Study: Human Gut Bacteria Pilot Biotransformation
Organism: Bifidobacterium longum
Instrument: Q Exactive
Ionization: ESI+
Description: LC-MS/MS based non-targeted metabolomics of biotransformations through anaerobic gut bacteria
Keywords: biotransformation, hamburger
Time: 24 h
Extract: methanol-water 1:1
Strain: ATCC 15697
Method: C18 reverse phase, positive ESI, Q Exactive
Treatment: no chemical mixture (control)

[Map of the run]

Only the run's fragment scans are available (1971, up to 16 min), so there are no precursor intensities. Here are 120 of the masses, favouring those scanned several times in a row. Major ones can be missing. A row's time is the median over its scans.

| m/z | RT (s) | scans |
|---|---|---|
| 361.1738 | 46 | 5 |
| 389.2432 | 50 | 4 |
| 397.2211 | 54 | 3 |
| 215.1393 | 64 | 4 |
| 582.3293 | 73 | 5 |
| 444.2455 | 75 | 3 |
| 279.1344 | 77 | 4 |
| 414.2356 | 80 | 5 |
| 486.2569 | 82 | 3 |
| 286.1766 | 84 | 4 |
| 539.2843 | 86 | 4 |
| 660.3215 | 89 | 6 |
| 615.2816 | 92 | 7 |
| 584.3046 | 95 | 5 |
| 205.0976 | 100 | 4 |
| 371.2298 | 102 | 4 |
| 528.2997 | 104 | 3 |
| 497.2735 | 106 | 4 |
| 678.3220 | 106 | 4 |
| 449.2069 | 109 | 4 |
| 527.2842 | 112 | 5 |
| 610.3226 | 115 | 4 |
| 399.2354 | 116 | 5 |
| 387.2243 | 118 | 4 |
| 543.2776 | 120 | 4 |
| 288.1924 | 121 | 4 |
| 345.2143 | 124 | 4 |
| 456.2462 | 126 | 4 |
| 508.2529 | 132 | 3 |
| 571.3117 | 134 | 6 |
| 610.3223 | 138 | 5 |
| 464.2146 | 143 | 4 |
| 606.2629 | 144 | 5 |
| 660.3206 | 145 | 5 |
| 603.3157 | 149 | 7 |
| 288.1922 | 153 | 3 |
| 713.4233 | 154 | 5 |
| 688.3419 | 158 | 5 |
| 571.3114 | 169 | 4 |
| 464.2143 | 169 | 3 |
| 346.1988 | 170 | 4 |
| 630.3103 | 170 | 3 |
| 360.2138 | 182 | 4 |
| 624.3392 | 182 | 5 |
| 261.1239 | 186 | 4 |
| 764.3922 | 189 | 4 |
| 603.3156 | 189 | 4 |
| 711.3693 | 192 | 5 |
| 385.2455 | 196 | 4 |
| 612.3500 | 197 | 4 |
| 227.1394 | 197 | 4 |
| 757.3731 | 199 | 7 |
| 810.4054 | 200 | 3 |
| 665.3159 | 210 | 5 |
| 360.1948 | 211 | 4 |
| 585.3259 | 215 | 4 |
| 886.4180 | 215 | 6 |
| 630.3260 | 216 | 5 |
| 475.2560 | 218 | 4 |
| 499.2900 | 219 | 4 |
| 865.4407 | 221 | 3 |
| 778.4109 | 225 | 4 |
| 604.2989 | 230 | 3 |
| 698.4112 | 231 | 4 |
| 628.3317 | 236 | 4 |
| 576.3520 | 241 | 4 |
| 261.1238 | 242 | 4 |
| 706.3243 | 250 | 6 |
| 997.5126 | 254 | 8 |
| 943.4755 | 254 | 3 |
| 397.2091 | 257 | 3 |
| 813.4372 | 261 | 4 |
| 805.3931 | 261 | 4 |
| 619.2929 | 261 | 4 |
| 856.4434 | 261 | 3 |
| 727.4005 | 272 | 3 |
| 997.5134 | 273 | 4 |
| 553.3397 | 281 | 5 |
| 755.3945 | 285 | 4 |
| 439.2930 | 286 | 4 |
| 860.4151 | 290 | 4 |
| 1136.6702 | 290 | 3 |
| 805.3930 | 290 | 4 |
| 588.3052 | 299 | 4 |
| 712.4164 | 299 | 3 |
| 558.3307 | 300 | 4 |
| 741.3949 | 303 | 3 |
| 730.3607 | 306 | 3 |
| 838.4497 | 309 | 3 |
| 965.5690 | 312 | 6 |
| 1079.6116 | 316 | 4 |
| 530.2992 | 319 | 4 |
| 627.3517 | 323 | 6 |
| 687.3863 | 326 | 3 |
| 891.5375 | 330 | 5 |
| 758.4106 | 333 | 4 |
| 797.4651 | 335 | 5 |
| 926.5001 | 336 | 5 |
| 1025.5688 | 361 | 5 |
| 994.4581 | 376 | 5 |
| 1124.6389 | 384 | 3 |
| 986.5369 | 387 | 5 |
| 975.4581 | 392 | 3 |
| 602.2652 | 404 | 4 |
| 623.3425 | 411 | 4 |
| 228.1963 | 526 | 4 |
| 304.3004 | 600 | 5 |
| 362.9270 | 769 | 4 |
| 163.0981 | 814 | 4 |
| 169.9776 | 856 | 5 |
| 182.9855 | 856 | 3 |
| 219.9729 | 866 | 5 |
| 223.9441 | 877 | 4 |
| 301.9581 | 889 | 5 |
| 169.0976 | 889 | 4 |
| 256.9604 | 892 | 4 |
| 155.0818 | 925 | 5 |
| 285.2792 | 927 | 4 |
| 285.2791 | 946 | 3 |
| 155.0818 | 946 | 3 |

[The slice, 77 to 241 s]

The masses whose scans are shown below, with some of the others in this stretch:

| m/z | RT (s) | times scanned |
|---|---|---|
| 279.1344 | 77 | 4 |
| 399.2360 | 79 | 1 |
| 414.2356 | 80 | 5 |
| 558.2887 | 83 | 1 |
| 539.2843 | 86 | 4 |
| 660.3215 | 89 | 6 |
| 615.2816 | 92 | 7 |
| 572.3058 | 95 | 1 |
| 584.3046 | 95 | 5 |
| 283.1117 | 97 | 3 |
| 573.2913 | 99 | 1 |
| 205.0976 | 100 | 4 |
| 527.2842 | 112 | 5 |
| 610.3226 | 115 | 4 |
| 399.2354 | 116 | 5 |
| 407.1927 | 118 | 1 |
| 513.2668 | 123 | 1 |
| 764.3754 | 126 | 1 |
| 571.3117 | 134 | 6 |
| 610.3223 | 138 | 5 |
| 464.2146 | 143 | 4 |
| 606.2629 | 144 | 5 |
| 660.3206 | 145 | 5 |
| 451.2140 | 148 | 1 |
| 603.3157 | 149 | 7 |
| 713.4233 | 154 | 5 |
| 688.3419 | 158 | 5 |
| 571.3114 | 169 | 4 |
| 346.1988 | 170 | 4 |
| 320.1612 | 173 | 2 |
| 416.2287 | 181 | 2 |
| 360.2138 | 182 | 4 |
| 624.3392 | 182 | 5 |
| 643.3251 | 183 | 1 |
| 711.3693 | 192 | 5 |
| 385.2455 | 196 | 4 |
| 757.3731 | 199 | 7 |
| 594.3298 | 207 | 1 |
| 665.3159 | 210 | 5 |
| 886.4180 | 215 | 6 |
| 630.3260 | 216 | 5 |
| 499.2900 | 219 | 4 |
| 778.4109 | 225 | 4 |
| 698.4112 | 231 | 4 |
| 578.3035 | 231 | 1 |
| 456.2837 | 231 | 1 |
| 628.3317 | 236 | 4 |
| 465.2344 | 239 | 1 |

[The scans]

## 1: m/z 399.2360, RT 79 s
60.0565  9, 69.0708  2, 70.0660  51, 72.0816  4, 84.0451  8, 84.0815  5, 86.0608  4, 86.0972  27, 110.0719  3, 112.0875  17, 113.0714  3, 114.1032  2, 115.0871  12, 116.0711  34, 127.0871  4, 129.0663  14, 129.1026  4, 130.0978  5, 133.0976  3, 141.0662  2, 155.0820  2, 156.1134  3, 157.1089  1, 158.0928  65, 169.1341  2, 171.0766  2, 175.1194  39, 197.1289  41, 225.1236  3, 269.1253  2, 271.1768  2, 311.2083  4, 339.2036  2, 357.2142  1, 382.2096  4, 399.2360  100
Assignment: Likely formula C17H30N6O5 ([M+H]+, ion C17H31N6O5+). Estimated probability 0.97. Class: Polypeptides.
Peak assignments:
399.2360: C17H31N6O5+ (precursor)
382.2096: C17H28N5O5+ loss of NH3
311.2083: C15H27N4O3+ loss of C2H4N2O2
225.1236: C11H17N2O3+
197.1289: C10H17N2O2+
175.1194: C6H15N4O2+
158.0928: C6H12N3O2+
156.1134: C7H14N3O+
130.0978: C5H12N3O+
129.1026: C6H13N2O+
129.0663: C5H9N2O2+
127.0871: C6H11N2O+
116.0711: C5H10NO2+
115.0871: C5H11N2O+
113.0714: C5H9N2O+
112.0875: C5H10N3+
110.0719: C5H8N3+
86.0972: C5H12N+
86.0608: C4H8NO+
84.0815: C5H10N+
84.0451: C4H6NO+
72.0816: C4H10N+
70.0660: C4H8N+
Ranked candidates for C17H30N6O5 [M+H]+:
0.45 CC(C)CC(NC(=O)C1CCC(=O)N1)C(=O)NC(CCCN=C(N)N)C(=O)O
0.12 Pyroglutamylisoleucylarginine, CCC(C)C(NC(=O)C1CCC(=O)N1)C(=O)NC(CCCN=C(N)N)C(=O)O
0.43 none of these

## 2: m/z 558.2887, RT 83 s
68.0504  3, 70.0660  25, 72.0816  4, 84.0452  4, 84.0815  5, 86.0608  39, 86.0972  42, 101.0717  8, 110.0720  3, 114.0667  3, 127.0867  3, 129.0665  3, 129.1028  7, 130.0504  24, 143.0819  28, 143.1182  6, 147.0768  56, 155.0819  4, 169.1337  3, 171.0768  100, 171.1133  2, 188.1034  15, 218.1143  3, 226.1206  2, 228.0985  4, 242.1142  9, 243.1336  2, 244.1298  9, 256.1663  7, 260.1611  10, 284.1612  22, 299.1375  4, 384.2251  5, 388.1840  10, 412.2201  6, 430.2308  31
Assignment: Likely formula C23H39N7O9 ([M+H]+, ion C23H40N7O9+). Estimated probability 0.92.
Peak assignments:
430.2308: C18H32N5O7+
412.2201: C18H30N5O6+
388.1840: C15H26N5O7+
284.1612: C13H22N3O4+
260.1611: C11H22N3O4+
256.1663: C12H22N3O3+
244.1298: C10H18N3O4+
242.1142: C10H16N3O4+
188.1034: C7H14N3O3+
171.0768: C7H11N2O3+
147.0768: C5H11N2O3+
143.1182: C7H15N2O+
143.0819: C6H11N2O2+
130.0504: C5H8NO3+
129.1028: C6H13N2O+
101.0717: C4H9N2O+
86.0972: C5H12N+
86.0608: C4H8NO+
84.0815: C5H10N+
84.0452: C4H6NO+
70.0660: C4H8N+

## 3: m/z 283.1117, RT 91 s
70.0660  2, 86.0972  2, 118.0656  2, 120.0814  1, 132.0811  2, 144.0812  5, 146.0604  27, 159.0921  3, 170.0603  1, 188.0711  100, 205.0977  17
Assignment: Level 4: C13H18N2O3S | [M+H]+.
Peak assignments:
205.0977: C11H13N2O2+ loss of C2H6OS
188.0711: C11H10NO2+
146.0604: C9H8NO+
144.0812: C10H10N+

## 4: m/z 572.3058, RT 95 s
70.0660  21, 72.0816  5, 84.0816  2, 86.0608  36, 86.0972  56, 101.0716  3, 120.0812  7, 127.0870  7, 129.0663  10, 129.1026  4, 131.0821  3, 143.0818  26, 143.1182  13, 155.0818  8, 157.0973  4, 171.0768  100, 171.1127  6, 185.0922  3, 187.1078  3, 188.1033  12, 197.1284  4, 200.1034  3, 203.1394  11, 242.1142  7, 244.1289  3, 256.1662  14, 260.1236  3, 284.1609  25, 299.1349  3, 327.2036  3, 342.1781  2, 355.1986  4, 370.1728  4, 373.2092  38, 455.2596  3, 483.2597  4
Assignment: Composition C24H42N7O9+; not identified further. Another ion of the same compound would help confirm this. Estimated probability 0.92.
Peak assignments:
373.2092: C16H29N4O6+
370.1728: C15H24N5O6+
284.1609: C13H22N3O4+
256.1662: C12H22N3O3+
242.1142: C10H16N3O4+
203.1394: C9H19N2O3+
197.1284: C10H17N2O2+
188.1033: C7H14N3O3+
171.1127: C8H15N2O2+
171.0768: C7H11N2O3+
155.0818: C7H11N2O2+
143.1182: C7H15N2O+
143.0818: C6H11N2O2+
129.1026: C6H13N2O+
129.0663: C5H9N2O2+
127.0870: C6H11N2O+
120.0812: C8H10N+
86.0972: C5H12N+
86.0608: C4H8NO+
72.0816: C4H10N+
70.0660: C4H8N+

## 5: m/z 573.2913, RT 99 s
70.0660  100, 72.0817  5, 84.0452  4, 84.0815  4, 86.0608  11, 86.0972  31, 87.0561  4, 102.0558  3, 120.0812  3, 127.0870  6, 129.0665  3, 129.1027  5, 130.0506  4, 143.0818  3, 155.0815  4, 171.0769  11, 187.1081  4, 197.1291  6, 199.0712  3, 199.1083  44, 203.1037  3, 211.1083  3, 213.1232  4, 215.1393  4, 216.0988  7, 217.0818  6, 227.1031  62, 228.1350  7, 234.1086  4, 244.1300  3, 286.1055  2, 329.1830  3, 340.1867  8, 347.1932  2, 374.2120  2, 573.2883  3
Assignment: Likely formula C24H40N6O10 ([M+H]+, ion C24H41N6O10+). Estimated probability 0.96. Class: Polypeptides.
Peak assignments:
573.2883: C24H41N6O10+ (precursor)
228.1350: C10H18N3O3+
227.1031: C10H15N2O4+
217.0818: C8H13N2O5+
216.0988: C8H14N3O4+
199.1083: C9H15N2O3+
197.1291: C10H17N2O2+
171.0769: C7H11N2O3+
155.0815: C7H11N2O2+
130.0506: C5H8NO3+
129.1027: C6H13N2O+
127.0870: C6H11N2O+
86.0972: C5H12N+
86.0608: C4H8NO+
72.0817: C4H10N+
70.0660: C4H8N+
Ranked candidates for C24H40N6O10 [M+H]+:
0.09 CC(C)CC(NC(=O)C(CCC(=O)O)NC(=O)C1CCCN1)C(=O)NC(CC(N)=O)C(=O)NC(C(=O)O)C(C)O (in silico)
0.03 CCC(C)C(NC(=O)C(CCC(=O)O)NC(=O)C1CCCN1)C(=O)NC(CC(N)=O)C(=O)NC(C(=O)O)C(C)O (in silico)
0.88 none of these

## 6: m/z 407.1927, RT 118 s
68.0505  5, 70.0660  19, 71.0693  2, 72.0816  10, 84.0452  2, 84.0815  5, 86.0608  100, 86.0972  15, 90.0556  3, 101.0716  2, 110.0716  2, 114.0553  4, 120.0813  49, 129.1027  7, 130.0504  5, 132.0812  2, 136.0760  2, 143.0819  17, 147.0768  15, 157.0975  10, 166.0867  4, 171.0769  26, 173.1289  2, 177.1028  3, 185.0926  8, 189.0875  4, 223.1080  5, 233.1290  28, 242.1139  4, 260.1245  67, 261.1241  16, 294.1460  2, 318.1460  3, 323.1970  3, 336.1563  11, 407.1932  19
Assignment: Likely formula C19H26N4O6 ([M+H]+, ion C19H27N4O6+). Estimated probability 0.96. Class: Carboxylic acids and derivatives.
Peak assignments:
407.1932: C19H27N4O6+ (precursor)
336.1563: C16H22N3O5+ loss of C3H5NO
261.1241: C14H17N2O3+
260.1245: C10H18N3O5+
233.1290: C13H17N2O2+
223.1080: C11H15N2O3+
185.0926: C8H13N2O3+
171.0769: C7H11N2O3+
157.0975: C7H13N2O2+
147.0768: C5H11N2O3+
143.0819: C6H11N2O2+
130.0504: C5H8NO3+
129.1027: C6H13N2O+
120.0813: C8H10N+
86.0972: C5H12N+
86.0608: C4H8NO+
84.0815: C5H10N+
72.0816: C4H10N+
70.0660: C4H8N+
68.0505: C4H6N+
Ranked candidates for C19H26N4O6 [M+H]+:
0.20 CC(NC(=O)CNC(=O)C1CC(O)CN1C(=O)C(N)Cc1ccccc1)C(=O)O (in silico)
0.80 none of these

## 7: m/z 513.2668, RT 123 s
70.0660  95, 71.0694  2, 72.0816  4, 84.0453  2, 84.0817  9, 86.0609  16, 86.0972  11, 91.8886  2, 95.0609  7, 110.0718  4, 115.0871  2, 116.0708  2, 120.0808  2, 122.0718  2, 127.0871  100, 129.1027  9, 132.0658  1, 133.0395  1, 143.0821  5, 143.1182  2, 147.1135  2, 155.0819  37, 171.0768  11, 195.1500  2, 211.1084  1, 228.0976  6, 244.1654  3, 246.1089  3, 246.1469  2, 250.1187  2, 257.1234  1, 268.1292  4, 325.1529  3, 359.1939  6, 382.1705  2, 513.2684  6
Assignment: Likely formula C22H36N6O8 ([M+H]+, ion C22H37N6O8+). Estimated probability 0.99. Class: Polypeptides.
Peak assignments:
513.2684: C22H37N6O8+ (precursor)
359.1939: C15H27N4O6+
171.0768: C7H11N2O3+
155.0819: C7H11N2O2+
143.0821: C6H11N2O2+
129.1027: C6H13N2O+
127.0871: C6H11N2O+
95.0609: C5H7N2+
86.0972: C5H12N+
86.0609: C4H8NO+
84.0817: C5H10N+
70.0660: C4H8N+

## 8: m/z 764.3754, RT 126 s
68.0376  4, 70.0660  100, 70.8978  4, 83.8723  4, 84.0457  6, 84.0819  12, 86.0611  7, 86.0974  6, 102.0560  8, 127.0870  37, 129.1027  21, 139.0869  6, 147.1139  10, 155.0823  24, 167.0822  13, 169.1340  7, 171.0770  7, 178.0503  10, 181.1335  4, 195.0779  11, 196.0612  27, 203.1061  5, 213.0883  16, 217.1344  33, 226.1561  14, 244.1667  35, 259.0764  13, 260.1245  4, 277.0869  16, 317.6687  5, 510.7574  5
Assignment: Small ions: 171.0770 C7H11N2O3+, 169.1340 C9H17N2O+, 167.0822 C8H11N2O2+, 155.0823 C7H11N2O2+, 147.1139 C6H15N2O2+, 139.0869 C7H11N2O+, 129.1027 C6H13N2O+, 127.0870 C6H11N2O+.

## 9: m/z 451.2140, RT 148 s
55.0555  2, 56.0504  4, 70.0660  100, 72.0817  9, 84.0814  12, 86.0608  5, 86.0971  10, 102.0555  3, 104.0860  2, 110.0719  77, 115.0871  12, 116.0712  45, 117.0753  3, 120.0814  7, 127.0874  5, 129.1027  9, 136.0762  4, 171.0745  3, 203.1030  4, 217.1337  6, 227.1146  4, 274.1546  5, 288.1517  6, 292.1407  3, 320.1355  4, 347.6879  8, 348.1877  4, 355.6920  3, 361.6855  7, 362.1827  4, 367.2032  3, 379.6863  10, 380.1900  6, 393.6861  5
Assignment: Small ions: 129.1027 C6H13N2O+, 127.0874 C6H11N2O+, 120.0814 C8H10N+, 116.0712 C5H10NO2+, 115.0871 C5H11N2O+, 110.0719 C5H8N3+, 86.0971 C5H12N+, 84.0814 C5H10N+, 72.0817 C4H10N+, 70.0660 C4H8N+. Commonly read as 110.0719 (histidine immonium), 70.0660 (proline immonium), though other structures fit. Tentative formulas, best first: C28H27N4O2+ 0.47.

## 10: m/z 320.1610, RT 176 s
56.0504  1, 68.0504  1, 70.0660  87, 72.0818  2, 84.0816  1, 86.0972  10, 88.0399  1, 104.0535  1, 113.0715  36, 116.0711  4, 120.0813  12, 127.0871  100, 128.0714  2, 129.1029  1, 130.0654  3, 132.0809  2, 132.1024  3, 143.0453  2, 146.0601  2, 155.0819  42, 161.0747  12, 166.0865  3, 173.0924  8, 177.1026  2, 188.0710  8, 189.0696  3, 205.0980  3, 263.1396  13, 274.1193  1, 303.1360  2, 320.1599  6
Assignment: Composition C16H22N3O4+; not identified further. Estimated probability 1.00.
Peak assignments:
320.1599: C16H22N3O4+ (precursor)
263.1396: C14H19N2O3+ loss of C2H3NO
188.0710: C11H10NO2+
173.0924: C7H13N2O3+
155.0819: C7H11N2O2+
127.0871: C6H11N2O+
120.0813: C8H10N+
113.0715: C5H9N2O+
86.0972: C5H12N+
70.0660: C4H8N+

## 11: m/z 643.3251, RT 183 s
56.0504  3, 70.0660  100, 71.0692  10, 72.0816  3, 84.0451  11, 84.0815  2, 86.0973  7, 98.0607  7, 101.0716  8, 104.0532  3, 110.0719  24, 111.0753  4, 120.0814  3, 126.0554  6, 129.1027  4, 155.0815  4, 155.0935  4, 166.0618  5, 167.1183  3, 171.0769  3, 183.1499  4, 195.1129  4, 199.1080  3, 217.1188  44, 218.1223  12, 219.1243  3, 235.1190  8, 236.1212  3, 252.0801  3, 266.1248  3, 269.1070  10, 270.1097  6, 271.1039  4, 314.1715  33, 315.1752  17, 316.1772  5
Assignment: Small ions: 126.0554 C6H8NO2+, 110.0719 C5H8N3+, 101.0716 C4H9N2O+, 98.0607 C5H8NO+, 86.0973 C5H12N+, 84.0451 C4H6NO+, 70.0660 C4H8N+. Commonly read as 110.0719 (histidine immonium), 70.0660 (proline immonium), though other structures fit.

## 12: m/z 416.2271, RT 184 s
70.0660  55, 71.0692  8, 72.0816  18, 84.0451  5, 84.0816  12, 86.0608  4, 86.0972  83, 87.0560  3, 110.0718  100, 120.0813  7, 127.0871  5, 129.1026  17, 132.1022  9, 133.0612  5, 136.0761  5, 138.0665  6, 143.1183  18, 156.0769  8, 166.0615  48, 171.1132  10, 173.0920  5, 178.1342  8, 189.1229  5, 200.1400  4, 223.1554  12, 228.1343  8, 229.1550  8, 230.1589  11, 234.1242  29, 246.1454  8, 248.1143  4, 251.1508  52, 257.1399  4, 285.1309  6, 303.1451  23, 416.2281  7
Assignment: Small ions: 171.1132 C8H15N2O2+, 156.0769 C6H10N3O2+, 143.1183 C7H15N2O+, 138.0665 C6H8N3O+, 132.1022 C6H14NO2+, 129.1026 C6H13N2O+, 120.0813 C8H10N+, 110.0718 C5H8N3+, 86.0972 C5H12N+, 84.0816 C5H10N+, 72.0816 C4H10N+, 70.0660 C4H8N+. Commonly read as 110.0718 (histidine immonium), 86.0972 (leucine or isoleucine immonium), 70.0660 (proline immonium), though other structures fit.

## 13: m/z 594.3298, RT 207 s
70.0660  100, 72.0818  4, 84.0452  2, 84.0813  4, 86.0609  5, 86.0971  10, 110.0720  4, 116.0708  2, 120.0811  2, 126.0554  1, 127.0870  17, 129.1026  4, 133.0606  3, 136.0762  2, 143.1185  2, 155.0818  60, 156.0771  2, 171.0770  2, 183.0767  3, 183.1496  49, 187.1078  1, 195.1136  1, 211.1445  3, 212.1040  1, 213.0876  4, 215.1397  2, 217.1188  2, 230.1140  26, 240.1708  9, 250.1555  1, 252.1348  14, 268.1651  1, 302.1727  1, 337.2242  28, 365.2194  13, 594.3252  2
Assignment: Small ions: 155.0818 C7H11N2O2+, 127.0870 C6H11N2O+, 86.0971 C5H12N+, 70.0660 C4H8N+. Commonly read as 70.0660 (proline immonium), though other structures fit.

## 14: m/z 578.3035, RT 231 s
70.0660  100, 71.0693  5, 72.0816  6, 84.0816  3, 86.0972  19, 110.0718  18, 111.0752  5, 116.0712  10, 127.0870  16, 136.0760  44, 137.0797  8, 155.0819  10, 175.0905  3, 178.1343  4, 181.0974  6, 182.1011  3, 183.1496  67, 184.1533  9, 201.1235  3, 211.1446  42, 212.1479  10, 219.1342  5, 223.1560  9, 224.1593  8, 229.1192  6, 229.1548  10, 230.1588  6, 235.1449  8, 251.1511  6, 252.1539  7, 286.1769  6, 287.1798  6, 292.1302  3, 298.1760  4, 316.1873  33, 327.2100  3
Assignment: Small ions: 155.0819 C7H11N2O2+, 136.0760 C8H10NO+, 127.0870 C6H11N2O+, 116.0712 C5H10NO2+, 110.0718 C5H8N3+, 86.0972 C5H12N+, 72.0816 C4H10N+, 70.0660 C4H8N+. Commonly read as 136.0760 (tyrosine immonium), 110.0718 (histidine immonium), 86.0972 (leucine or isoleucine immonium), though other structures fit.

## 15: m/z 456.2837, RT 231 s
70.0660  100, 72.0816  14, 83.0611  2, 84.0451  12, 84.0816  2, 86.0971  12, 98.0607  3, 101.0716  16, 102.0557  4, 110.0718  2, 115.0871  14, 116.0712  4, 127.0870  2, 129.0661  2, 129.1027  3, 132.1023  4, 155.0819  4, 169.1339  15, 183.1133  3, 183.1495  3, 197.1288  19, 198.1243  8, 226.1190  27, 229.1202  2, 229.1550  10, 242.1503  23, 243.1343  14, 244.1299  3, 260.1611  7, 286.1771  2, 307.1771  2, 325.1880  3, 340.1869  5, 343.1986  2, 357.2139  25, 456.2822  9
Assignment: Likely formula C21H37N5O6 ([M+H]+, ion C21H38N5O6+). Estimated probability 1.00.
Peak assignments:
456.2822: C21H38N5O6+ (precursor)
357.2139: C16H29N4O5+ loss of C5H9NO
340.1869: C16H26N3O5+
260.1611: C11H22N3O4+
243.1343: C11H19N2O4+
242.1503: C11H20N3O3+
229.1550: C11H21N2O3+
226.1190: C10H16N3O3+
198.1243: C9H16N3O2+
197.1288: C10H17N2O2+
169.1339: C9H17N2O+
132.1023: C6H14NO2+
115.0871: C5H11N2O+
101.0716: C4H9N2O+
86.0971: C5H12N+
84.0451: C4H6NO+
72.0816: C4H10N+
70.0660: C4H8N+

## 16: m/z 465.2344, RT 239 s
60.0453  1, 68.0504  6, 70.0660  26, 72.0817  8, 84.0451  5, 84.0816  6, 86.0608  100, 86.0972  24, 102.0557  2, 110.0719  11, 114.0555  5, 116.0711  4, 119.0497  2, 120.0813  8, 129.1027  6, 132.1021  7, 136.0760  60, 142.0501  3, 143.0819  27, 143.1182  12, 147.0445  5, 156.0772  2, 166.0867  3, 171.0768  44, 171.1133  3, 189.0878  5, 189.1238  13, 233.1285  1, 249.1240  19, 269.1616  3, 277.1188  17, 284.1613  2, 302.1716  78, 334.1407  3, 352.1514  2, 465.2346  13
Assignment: Likely formula C22H32N4O7 ([M+H]+, ion C22H33N4O7+). Estimated probability 1.00. Class: Carboxylic acids and derivatives.
Peak assignments:
465.2346: C22H33N4O7+ (precursor)
302.1716: C13H24N3O5+
277.1188: C14H17N2O4+
249.1240: C13H17N2O3+
189.1238: C8H17N2O3+
189.0878: C7H13N2O4+
171.0768: C7H11N2O3+
147.0445: C9H7O2+
143.1182: C7H15N2O+
143.0819: C6H11N2O2+
136.0760: C8H10NO+
132.1021: C6H14NO2+
129.1027: C6H13N2O+
120.0813: C8H10N+
116.0711: C5H10NO2+
114.0555: C5H8NO2+
110.0719: C5H8N3+
86.0972: C5H12N+
86.0608: C4H8NO+
84.0816: C5H10N+
84.0451: C4H6NO+
72.0817: C4H10N+
70.0660: C4H8N+
68.0504: C4H6N+

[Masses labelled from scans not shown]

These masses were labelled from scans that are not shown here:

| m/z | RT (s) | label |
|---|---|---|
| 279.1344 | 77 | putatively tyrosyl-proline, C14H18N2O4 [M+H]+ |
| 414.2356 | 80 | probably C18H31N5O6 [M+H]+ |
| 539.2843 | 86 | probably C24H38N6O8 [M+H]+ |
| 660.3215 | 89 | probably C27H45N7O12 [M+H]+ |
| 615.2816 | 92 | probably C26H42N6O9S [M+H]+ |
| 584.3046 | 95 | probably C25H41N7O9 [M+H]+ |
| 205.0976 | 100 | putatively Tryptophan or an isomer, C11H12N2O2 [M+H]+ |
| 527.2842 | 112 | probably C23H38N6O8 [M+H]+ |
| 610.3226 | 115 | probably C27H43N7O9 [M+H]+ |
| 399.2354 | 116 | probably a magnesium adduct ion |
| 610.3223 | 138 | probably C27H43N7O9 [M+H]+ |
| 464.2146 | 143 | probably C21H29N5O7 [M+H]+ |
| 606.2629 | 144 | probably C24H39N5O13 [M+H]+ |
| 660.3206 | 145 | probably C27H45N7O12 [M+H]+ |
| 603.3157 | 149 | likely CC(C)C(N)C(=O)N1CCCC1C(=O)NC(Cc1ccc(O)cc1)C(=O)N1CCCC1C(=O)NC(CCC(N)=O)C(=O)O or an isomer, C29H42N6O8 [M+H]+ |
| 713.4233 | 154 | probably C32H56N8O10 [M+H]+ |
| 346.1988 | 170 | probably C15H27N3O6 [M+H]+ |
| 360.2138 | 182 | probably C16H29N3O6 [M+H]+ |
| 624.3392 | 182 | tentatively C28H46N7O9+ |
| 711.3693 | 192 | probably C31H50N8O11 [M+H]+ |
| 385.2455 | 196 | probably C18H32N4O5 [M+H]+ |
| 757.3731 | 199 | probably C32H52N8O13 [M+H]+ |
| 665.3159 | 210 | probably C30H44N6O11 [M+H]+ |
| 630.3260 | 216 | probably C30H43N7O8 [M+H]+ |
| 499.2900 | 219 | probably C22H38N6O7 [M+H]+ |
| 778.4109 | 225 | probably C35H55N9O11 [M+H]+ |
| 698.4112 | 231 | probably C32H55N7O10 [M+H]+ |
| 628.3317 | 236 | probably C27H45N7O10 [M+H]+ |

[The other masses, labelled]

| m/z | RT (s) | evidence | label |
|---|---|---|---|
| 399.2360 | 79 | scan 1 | probably C17H30N6O5 [M+H]+ |
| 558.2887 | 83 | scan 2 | probably C23H39N7O9 [M+H]+ |
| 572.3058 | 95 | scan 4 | probably C24H42N7O9+ |
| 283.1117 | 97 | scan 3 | probably C13H18N2O3S [M+H]+ |
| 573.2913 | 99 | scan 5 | probably C24H40N6O10 [M+H]+ |
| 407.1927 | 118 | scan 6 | probably C19H26N4O6 [M+H]+ |
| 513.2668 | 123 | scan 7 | probably C22H36N6O8 [M+H]+ |
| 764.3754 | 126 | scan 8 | no label |
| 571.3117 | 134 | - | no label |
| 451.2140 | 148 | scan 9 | no label |
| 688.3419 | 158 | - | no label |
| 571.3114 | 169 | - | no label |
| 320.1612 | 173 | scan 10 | C16H22N3O4+ |
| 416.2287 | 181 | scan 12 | no label |
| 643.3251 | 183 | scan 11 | no label |
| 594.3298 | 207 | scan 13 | no label |
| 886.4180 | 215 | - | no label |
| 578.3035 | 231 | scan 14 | no label |
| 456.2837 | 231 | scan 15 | probably C21H37N5O6 [M+H]+ |
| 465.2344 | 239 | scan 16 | probably C22H32N4O7 [M+H]+ |